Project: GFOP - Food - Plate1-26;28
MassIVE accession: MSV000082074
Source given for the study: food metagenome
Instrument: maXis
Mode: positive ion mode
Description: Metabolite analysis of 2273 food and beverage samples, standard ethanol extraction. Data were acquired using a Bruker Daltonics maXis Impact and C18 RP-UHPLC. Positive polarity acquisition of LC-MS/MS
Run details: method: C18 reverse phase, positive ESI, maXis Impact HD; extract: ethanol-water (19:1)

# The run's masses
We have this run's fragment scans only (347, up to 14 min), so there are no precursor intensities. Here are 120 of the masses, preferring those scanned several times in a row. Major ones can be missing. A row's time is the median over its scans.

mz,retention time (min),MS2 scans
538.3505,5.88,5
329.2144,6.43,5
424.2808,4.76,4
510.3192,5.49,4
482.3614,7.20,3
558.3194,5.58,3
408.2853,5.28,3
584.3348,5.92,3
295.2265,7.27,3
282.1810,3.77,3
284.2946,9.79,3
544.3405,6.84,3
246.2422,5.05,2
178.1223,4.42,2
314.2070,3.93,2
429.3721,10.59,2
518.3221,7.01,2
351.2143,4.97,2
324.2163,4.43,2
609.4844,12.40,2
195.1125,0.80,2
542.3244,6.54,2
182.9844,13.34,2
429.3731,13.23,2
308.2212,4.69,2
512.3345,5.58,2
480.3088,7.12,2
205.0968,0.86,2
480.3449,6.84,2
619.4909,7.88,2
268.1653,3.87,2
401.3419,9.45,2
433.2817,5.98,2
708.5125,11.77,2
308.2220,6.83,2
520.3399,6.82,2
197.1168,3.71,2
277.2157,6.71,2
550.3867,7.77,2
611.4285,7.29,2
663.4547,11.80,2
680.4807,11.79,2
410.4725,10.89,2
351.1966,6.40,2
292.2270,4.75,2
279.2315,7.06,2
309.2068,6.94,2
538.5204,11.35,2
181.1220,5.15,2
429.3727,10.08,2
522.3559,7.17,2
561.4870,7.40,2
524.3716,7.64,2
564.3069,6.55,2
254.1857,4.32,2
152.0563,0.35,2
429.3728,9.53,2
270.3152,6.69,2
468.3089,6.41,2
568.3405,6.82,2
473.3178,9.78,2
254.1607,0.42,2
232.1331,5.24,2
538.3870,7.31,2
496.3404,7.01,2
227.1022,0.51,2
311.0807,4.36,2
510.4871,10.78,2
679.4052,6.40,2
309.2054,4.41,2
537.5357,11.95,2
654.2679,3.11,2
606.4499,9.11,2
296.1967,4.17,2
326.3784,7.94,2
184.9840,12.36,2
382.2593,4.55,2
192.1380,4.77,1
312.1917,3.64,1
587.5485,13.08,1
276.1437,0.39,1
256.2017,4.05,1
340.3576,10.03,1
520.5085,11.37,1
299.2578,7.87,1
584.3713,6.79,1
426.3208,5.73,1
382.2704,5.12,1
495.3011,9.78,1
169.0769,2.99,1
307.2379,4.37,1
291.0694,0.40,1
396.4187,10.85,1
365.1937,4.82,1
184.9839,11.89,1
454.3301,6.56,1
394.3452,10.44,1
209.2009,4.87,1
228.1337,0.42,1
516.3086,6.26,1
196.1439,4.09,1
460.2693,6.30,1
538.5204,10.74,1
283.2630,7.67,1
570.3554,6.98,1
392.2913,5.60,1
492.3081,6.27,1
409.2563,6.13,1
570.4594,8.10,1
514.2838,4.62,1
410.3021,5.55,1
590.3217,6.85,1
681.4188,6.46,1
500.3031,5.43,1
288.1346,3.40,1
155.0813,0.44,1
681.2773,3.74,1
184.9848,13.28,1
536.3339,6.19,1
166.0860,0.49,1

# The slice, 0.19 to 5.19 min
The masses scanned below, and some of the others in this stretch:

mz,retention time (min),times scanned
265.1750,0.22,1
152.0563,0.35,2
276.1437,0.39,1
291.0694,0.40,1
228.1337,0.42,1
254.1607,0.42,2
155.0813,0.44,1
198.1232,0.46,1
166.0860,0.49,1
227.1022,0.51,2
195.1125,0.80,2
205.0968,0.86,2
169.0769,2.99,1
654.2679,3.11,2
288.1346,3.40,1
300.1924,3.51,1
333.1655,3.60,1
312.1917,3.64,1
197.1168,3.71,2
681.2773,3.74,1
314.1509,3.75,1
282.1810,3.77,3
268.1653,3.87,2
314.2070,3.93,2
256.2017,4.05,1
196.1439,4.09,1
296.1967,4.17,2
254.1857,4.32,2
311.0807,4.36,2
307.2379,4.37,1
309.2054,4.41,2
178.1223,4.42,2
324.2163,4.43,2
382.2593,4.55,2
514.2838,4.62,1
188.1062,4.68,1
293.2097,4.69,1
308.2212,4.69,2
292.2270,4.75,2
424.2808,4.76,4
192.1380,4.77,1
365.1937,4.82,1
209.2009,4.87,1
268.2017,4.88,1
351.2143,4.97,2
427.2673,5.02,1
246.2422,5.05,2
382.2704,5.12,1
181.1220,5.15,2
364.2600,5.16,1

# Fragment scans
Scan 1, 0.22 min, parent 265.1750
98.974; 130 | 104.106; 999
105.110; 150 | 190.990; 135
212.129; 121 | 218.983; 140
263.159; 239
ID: Low-mass fragments fit 104.106 C5H14NO+. Possible markers: 104.106 (choline). Formula candidates: C11H25N2O5+, score 0.10.

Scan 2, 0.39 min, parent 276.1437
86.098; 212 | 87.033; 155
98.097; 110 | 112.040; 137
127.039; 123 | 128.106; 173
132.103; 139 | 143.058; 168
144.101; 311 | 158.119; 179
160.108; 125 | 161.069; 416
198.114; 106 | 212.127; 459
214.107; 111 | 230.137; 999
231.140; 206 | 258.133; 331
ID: Composition C12H22NO6+; not identified further. Estimated probability 1.00.
Annotated peaks: m/z 98.097 C6H12N+ (loss of C6H10O6) | m/z 112.040 C5H6NO2+ (loss of C7H16O4) | m/z 127.039 C6H7O3+ (loss of C6H15NO3) | m/z 128.106 C7H14NO+ (loss of C5H8O5) | m/z 144.101 C7H14NO2+ (loss of C5H8O4) | m/z 212.127 C11H18NO3+ (loss of CH2O2 + H2O) | m/z 214.107 C10H16NO4+ (loss of C2H6O2) | m/z 230.137 C11H20NO4+ (loss of CH2O2) | m/z 258.133 C12H20NO5+ (loss of H2O)

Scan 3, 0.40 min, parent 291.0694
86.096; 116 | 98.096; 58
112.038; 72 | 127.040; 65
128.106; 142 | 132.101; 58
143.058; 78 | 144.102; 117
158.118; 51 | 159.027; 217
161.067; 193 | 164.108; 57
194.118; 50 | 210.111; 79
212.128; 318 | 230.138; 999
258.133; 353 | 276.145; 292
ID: Composition C10H12N4NaO5+; not identified further. Some main peaks are unassigned, so the spectrum may be mixed.

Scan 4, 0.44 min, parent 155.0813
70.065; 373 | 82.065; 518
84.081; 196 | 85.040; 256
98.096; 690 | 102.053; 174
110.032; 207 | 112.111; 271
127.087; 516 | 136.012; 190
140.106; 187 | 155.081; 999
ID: Composition C7H11N2O2+; not identified further. Estimated probability 1.00.
Annotated peaks: m/z 70.065 C4H8N+ (loss of C3H3NO2) | m/z 82.065 C5H8N+ (loss of C2H3NO2) | m/z 84.081 C5H10N+ (loss of C2HNO2) | m/z 85.040 C3H5N2O+ (loss of C4H6O) | m/z 127.087 C6H11N2O+ (loss of CO) | m/z 155.081 precursor

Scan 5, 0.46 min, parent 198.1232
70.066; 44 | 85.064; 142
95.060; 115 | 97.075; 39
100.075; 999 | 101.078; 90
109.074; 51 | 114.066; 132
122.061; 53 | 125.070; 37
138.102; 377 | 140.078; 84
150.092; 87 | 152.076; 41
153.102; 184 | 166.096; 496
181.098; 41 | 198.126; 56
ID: Likely formula C9H15N3O2 ([M+H]+, ion C9H16N3O2+). A better scan would help confirm this. Estimated probability 0.76.
Annotated peaks: m/z 85.064 C5H9O+ (loss of C4H7N3O) | m/z 95.060 C5H7N2+ (loss of C4H9NO2) | m/z 100.075 C5H10NO+ (loss of C4H6N2O) | m/z 114.066 C4H8N3O+ (loss of C5H8O) | m/z 138.102 C7H12N3+ (loss of C2H4O2) | m/z 153.102 C8H13N2O+ (loss of CH3NO) | m/z 166.096 C8H12N3O+ (loss of CH4O)

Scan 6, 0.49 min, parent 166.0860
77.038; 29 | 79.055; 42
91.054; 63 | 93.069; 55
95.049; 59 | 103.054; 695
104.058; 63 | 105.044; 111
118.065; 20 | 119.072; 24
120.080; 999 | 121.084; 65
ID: [M+H]+, C9H11NO2, NC(Cc1ccccc1)C(=O)O, Phenylalanine [level 2].
Annotated peaks: m/z 79.055 C6H7+ (*c1ccccc1) | m/z 91.054 C7H7+ benzyl/tropylium | m/z 93.069 C7H9+ (*Cc1ccccc1) | m/z 95.049 C6H7O+ (loss of C3H5NO) | m/z 103.054 C8H7+ (loss of CH5NO2) | m/z 118.065 C8H8N+ (loss of CH4O2) | m/z 120.080 C8H10N+ phenylalanine immonium

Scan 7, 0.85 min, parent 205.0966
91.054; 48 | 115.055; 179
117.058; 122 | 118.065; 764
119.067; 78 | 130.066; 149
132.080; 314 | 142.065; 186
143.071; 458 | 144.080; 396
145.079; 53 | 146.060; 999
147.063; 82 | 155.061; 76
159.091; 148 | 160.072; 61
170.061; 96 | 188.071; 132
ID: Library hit: Tryptophan; C11H12N2O2; [M+H]+; NC(Cc1c[nH]c2ccccc12)C(=O)O.
Annotated peaks: m/z 91.054 C7H7+ (loss of C4H6N2O2) | m/z 117.058 C8H7N+• | m/z 118.065 C8H8N+ (*c1c[nH]c2ccccc12) | m/z 132.080 C9H10N+ (*Cc1c[nH]c2ccccc12) | m/z 142.065 C10H8N+ (loss of CH5NO2) | m/z 144.080 C10H10N+ (loss of CH3NO2) | m/z 146.060 C9H8NO+ (loss of C2H5NO) | m/z 159.091 C10H11N2+ tryptophan immonium

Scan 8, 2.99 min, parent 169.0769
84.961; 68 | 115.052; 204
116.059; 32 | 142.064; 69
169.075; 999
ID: Best ion formula, uncertain: C11H9N2+. A better scan would help confirm this.

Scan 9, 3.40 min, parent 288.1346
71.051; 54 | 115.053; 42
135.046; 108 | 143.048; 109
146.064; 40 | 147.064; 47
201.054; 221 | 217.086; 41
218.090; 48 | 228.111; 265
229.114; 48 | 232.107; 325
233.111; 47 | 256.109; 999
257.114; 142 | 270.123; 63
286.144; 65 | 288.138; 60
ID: Precursor loses CH4O to 256.109. Formula candidates: C15H18N3O3+, score 0.95. The first would be C15H17N3O3 as [M+H]+. If C15H18N3O3+: assigned ions: 270.123 C15H16N3O2+, 256.109 C14H14N3O2+, 232.107 C12H14N3O2+, 217.086 C13H13O3+, 201.054 C12H9O3+, 115.053 C9H7+.

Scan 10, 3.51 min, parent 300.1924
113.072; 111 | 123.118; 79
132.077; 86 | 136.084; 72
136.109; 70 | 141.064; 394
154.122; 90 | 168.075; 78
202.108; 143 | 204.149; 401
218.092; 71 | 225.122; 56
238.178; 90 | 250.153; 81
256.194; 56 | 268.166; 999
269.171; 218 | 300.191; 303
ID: Precursor loses CH4O to 268.166. Low-mass fragments fit 154.122 C9H16NO+.

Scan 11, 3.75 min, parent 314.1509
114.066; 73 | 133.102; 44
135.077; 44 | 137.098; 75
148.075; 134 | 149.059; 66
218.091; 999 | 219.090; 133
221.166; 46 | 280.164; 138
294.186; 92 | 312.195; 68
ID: Formula candidates: C17H20N3O3+, score 0.09.

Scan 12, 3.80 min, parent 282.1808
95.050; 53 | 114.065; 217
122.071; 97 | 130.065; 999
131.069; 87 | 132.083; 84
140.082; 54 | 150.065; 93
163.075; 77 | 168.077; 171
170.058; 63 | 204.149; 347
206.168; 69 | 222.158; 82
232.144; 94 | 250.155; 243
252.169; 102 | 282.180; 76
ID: Best ion formula, uncertain: C14H24N3O3+. A better scan would help confirm this. Estimated probability 0.86.
Annotated peaks: m/z 95.050 C6H7O+ (loss of C8H17N3O2) | m/z 114.065 C4H8N3O+ (loss of C10H16O2) | m/z 122.071 C6H8N3+ (loss of C8H16O3) | m/z 130.065 C9H8N+ | m/z 140.082 C6H10N3O+ (loss of C8H14O2) | m/z 150.065 C7H8N3O+ (loss of C7H16O2) | m/z 163.075 C10H11O2+ (loss of C4H13N3O) | m/z 168.077 C9H12O3+• | m/z 204.149 C12H18N3+ (loss of C2H6O3) | m/z 232.144 C13H18N3O+ | m/z 250.155 C13H20N3O2+ (loss of CH4O) | m/z 252.169 C13H22N3O2+ (loss of CH2O) | m/z 282.180 precursor

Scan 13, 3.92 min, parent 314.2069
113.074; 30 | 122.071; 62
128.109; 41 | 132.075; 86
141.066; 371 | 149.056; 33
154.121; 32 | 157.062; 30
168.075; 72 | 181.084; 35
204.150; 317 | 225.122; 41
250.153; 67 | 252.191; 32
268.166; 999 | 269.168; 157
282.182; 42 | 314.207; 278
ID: Low-mass fragments fit 141.066 C6H9N2O2+. Formula candidates: C15H28N3O4+, score 0.24.

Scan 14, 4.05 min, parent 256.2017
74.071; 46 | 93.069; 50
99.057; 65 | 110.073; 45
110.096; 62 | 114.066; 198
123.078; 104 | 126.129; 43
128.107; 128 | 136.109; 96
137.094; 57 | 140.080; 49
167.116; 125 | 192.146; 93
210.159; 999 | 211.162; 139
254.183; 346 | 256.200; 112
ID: Precursor loses C2H6O to 210.159. Low-mass fragments fit 110.096 C7H12N+.

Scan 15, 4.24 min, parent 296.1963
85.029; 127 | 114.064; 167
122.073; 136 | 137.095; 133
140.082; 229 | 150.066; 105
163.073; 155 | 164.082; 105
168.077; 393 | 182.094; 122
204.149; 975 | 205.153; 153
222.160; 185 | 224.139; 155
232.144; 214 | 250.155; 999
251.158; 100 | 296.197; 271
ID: Ion C15H26N3O3+; neutral C15H25N3O3, RDBE 5; structure open.
Annotated peaks: m/z 122.073 C8H10O+• | m/z 140.082 C6H10N3O+ (loss of C9H16O2) | m/z 150.066 C7H8N3O+ (loss of C8H18O2) | m/z 163.073 C8H9N3O+• | m/z 164.082 C8H10N3O+ (loss of C7H16O2) | m/z 168.077 C7H10N3O2+ (loss of C8H16O) | m/z 204.149 C12H18N3+ (loss of C3H8O3) | m/z 222.160 C12H20N3O+ (loss of C3H6O2) | m/z 224.139 C11H18N3O2+ (loss of C4H8O) | m/z 232.144 C13H18N3O+ | m/z 250.155 C13H20N3O2+ (loss of C2H6O) | m/z 296.197 precursor

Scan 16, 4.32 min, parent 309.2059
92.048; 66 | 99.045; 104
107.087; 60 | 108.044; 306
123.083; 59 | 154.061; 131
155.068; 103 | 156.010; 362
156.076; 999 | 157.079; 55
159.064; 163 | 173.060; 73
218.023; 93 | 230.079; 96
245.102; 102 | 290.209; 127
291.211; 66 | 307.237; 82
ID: Low-mass fragments fit 99.045 C5H7O2+, 92.048 C6H6N+.

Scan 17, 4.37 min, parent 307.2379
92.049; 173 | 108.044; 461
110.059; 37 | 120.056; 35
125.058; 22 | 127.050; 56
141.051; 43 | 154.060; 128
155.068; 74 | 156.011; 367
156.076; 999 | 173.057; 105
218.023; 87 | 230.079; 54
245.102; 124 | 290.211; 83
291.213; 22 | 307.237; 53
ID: Best ion formula, uncertain: C18H31N2O2+. Some main peaks are unassigned, so the spectrum may be mixed.

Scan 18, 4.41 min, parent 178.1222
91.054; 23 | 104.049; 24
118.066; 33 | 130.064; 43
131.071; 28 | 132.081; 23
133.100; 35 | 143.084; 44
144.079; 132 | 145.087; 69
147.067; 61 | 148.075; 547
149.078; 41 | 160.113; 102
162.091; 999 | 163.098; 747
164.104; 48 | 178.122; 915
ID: Likely formula C11H15NO ([M+H]+, ion C11H16NO+). Estimated probability 0.97.
Annotated peaks: m/z 143.084 C11H11+ (loss of H2O + NH3) | m/z 148.075 C9H10NO+ (loss of C2H6) | m/z 162.091 C10H12NO+ (loss of CH4) | m/z 163.098 C10H13NO+• | m/z 178.122 precursor

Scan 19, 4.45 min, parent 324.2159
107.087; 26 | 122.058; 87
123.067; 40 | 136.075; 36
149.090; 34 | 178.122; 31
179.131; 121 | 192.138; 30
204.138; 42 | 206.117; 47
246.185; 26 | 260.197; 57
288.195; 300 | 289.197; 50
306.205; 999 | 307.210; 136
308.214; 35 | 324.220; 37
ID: Likely formula C18H29NO4 ([M+H]+, ion C18H30NO4+). Estimated probability 0.96.
Annotated peaks: m/z 179.131 C11H17NO+• | m/z 204.138 C13H18NO+ (loss of C5H12O3) | m/z 206.117 C12H16NO2+ (loss of C6H14O2) | m/z 288.195 C18H26NO2+ (loss of 2 H2O) | m/z 306.205 C18H28NO3+ (loss of H2O)

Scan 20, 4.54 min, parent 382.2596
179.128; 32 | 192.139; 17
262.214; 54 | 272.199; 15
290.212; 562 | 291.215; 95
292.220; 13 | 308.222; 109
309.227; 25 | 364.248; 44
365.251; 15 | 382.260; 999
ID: Best ion formula, uncertain: C21H36NO5+. Estimated probability 0.67.
Ranked candidates for C21H35NO5 [M+H]+: 2,3-dihydroxypropyl 4-(11-hydroxyundecylamino)benzoate, O=C(OCC(O)CO)c1ccc(NCCCCCCCCCCCO)cc1 15% | other 85%
Annotated peaks: m/z 179.128 C8H19O4+ | m/z 262.214 C17H28NO+ (loss of C4H8O4) | m/z 290.212 C18H28NO2+ (loss of C3H8O3) | m/z 308.222 C18H30NO3+ (loss of C3H6O2) | m/z 364.248 C21H34NO4+ (loss of H2O) | m/z 382.260 precursor

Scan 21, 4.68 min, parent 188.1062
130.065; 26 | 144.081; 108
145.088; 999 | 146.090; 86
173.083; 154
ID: Likely formula C12H13NO ([M+H]+, ion C12H14NO+). Estimated probability 0.96.
Annotated peaks: m/z 144.081 C10H10N+ (loss of C2H4O) | m/z 145.088 C10H11N+• | m/z 173.083 C11H11NO+•

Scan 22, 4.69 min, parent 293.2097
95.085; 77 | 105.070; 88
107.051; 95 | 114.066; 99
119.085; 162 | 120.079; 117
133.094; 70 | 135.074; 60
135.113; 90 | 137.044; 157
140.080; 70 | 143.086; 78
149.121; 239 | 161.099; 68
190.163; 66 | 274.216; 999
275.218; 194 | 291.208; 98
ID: Low-mass fragments fit 119.085 C9H11+, 105.070 C8H9+, 95.085 C7H11+.

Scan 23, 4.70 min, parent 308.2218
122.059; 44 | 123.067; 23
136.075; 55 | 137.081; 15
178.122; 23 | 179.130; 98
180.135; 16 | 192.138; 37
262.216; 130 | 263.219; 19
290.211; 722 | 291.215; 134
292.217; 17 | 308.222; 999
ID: Likely formula C18H29NO3 ([M+H]+, ion C18H30NO3+). Estimated probability 1.00.
Annotated peaks: m/z 122.059 C7H8NO+ (loss of C11H22O2) | m/z 136.075 C8H10NO+ (loss of C10H20O2) | m/z 179.130 C11H17NO+• | m/z 192.138 C12H18NO+ (loss of C6H12O2) | m/z 262.216 C17H28NO+ (loss of CH2O2) | m/z 290.211 C18H28NO2+ (loss of H2O) | m/z 308.222 precursor

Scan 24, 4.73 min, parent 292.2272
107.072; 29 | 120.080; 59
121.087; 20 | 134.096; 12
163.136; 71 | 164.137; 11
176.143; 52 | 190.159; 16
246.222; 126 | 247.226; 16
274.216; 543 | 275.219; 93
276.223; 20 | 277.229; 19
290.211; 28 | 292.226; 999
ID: Likely formula C18H29NO2 ([M+H]+, ion C18H30NO2+). Estimated probability 0.99.
Annotated peaks: m/z 120.080 C8H10N+ (loss of C10H20O2) | m/z 163.136 C11H17N+• | m/z 176.143 C12H18N+ (loss of C6H12O2) | m/z 246.222 C17H28N+ (loss of CH2O2) | m/z 274.216 C18H28NO+ (loss of H2O) | m/z 292.226 precursor

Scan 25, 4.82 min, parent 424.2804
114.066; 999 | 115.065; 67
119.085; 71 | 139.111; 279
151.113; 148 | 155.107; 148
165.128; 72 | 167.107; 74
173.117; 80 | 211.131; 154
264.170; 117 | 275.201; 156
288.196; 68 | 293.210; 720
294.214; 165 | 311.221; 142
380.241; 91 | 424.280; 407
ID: Formula candidates: C22H38N3O5+, score 0.87. The first would be C22H37N3O5 as [M+H]+. If C22H38N3O5+: assigned ions: 380.241 C21H34NO5+, 311.221 C18H31O4+, 293.210 C18H29O3+, 288.196 C18H26NO2+, 275.201 C18H27O2+, 264.170 C14H22N3O2+, 173.117 C9H17O3+, 167.107 C10H15O2+, 155.107 C9H15O2+, 139.111 C9H15O+, 119.085 C9H11+, 114.066 C4H8N3O+.

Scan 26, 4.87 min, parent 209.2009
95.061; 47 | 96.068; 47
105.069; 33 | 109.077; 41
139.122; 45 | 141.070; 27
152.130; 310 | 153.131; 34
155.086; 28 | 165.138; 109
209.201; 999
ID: Composition C13H25N2+; not identified further. Estimated probability 0.98.
Ranked candidates for C13H24N2 [M+H]+: 2,5-dipentyl-1H-imidazole, CCCCCc1cnc(CCCCC)[nH]1 6% | 4,5-dipentyl-1H-imidazole, CCCCCc1nc[nH]c1CCCCC 6% | other 88%
Annotated peaks: m/z 95.061 C5H7N2+ (loss of C8H18) | m/z 105.069 C8H9+ | m/z 139.122 C8H15N2+ (loss of C5H10) | m/z 165.138 C10H17N2+ (loss of C3H8) | m/z 209.201 precursor

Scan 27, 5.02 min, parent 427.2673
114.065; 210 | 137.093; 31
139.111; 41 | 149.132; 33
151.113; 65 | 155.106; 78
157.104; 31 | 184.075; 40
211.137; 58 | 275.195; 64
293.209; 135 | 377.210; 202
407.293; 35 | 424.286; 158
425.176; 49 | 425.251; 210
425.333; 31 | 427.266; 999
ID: Low-mass fragments fit 149.132 C11H17+, 114.065 C4H8N3O+.

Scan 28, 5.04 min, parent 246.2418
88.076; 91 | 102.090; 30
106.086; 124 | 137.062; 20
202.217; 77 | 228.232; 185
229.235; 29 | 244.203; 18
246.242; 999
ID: Composition C14H32NO2+; not identified further. Estimated probability 1.00.
Annotated peaks: m/z 202.217 C12H28NO+ (loss of C2H4O) | m/z 228.232 C14H30NO+ (loss of H2O) | m/z 246.242 precursor

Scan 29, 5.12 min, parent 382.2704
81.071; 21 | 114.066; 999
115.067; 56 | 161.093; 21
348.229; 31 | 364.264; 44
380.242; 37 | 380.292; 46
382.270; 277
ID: Low-mass fragments fit 114.066 C4H8N3O+. Formula candidates: C20H36N3O4+, score 0.40.

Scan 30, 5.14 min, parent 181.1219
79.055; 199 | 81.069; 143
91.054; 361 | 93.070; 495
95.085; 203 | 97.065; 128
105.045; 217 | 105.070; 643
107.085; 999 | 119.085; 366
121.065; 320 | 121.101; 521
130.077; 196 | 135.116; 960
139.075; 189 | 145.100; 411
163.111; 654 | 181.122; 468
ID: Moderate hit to Dihydroactinidiolide, CC1(C)CCCC2(C)OC(=O)C=C12; C11H16O2 as [M+H]+. The formula is firmer than the structure.
Annotated peaks: m/z 79.055 C6H7+ (loss of C5H10O2) | m/z 81.069 C6H9+ (loss of C5H8O2) | m/z 91.054 C7H7+ (loss of C4H10O2) | m/z 93.070 C7H9+ (loss of C4H8O2) | m/z 95.085 C7H11+ (loss of C4H6O2) | m/z 97.065 C6H9O+ (loss of C5H8O) | m/z 105.070 C8H9+ (loss of C3H8O2) | m/z 107.085 C8H11+ (loss of C3H6O2) | m/z 119.085 C9H11+ (loss of C2H6O2) | m/z 121.065 C8H9O+ (loss of C3H8O) | m/z 121.101 C9H13+ (loss of C2H4O2) | m/z 130.077 C10H10+• | m/z 135.116 C10H15+ (loss of CH2O2) | m/z 139.075 C8H11O2+ (loss of C3H6) | m/z 145.100 C11H13+ (loss of 2 H2O) | m/z 163.111 C11H15O+ (loss of H2O) | m/z 181.122 precursor

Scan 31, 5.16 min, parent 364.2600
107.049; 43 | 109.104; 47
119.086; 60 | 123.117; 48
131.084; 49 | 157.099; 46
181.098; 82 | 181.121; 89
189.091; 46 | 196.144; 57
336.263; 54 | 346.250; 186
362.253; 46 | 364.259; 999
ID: Precursor loses H2O to 346.250. Low-mass fragments fit 131.084 C10H11+, 123.117 C9H15+, 107.049 C7H7O+.

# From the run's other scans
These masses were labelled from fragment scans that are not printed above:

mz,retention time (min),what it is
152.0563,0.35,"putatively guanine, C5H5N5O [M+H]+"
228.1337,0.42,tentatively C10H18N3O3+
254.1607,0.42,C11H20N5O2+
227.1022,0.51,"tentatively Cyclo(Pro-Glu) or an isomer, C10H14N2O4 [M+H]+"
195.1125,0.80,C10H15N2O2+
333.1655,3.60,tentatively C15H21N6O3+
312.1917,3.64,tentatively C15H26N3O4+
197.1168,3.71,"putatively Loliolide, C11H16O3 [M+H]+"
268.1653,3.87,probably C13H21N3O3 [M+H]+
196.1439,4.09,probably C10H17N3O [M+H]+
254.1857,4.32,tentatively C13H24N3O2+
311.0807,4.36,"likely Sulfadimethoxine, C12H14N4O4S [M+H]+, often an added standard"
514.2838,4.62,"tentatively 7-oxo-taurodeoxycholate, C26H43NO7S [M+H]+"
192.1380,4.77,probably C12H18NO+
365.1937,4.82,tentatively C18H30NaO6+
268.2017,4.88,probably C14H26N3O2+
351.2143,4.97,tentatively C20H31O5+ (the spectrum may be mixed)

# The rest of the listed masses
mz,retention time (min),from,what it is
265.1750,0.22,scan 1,unknown
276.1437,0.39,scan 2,C12H22NO6+
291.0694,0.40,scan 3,probably C10H12N4NaO5+ (the spectrum may be mixed)
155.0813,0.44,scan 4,C7H11N2O2+
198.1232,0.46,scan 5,probably C9H15N3O2 [M+H]+
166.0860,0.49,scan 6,"putatively Phenylalanine, C9H11NO2 [M+H]+"
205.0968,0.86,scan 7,"putatively Tryptophan, C11H12N2O2 [M+H]+"
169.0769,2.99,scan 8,tentatively C11H9N2+
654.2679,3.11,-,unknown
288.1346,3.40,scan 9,unknown
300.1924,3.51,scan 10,unknown
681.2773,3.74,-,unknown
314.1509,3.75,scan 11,unknown
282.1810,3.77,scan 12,tentatively C14H24N3O3+
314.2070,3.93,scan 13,unknown
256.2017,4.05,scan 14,unknown
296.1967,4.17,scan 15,C15H26N3O3+
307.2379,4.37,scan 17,tentatively C18H31N2O2+ (the spectrum may be mixed)
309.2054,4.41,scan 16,unknown
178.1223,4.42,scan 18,probably C11H15NO [M+H]+
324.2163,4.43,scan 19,probably C18H29NO4 [M+H]+
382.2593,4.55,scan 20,tentatively C21H36NO5+
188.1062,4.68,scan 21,probably C12H13NO [M+H]+
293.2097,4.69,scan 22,unknown
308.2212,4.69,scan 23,probably C18H29NO3 [M+H]+
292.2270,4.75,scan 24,probably C18H29NO2 [M+H]+
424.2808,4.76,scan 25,unknown
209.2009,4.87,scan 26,C13H25N2+
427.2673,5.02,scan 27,unknown
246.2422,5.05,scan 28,C14H32NO2+
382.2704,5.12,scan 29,unknown
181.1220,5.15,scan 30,"tentatively Dihydroactinidiolide or an isomer, C11H16O2 [M+H]+"
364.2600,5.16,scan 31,unknown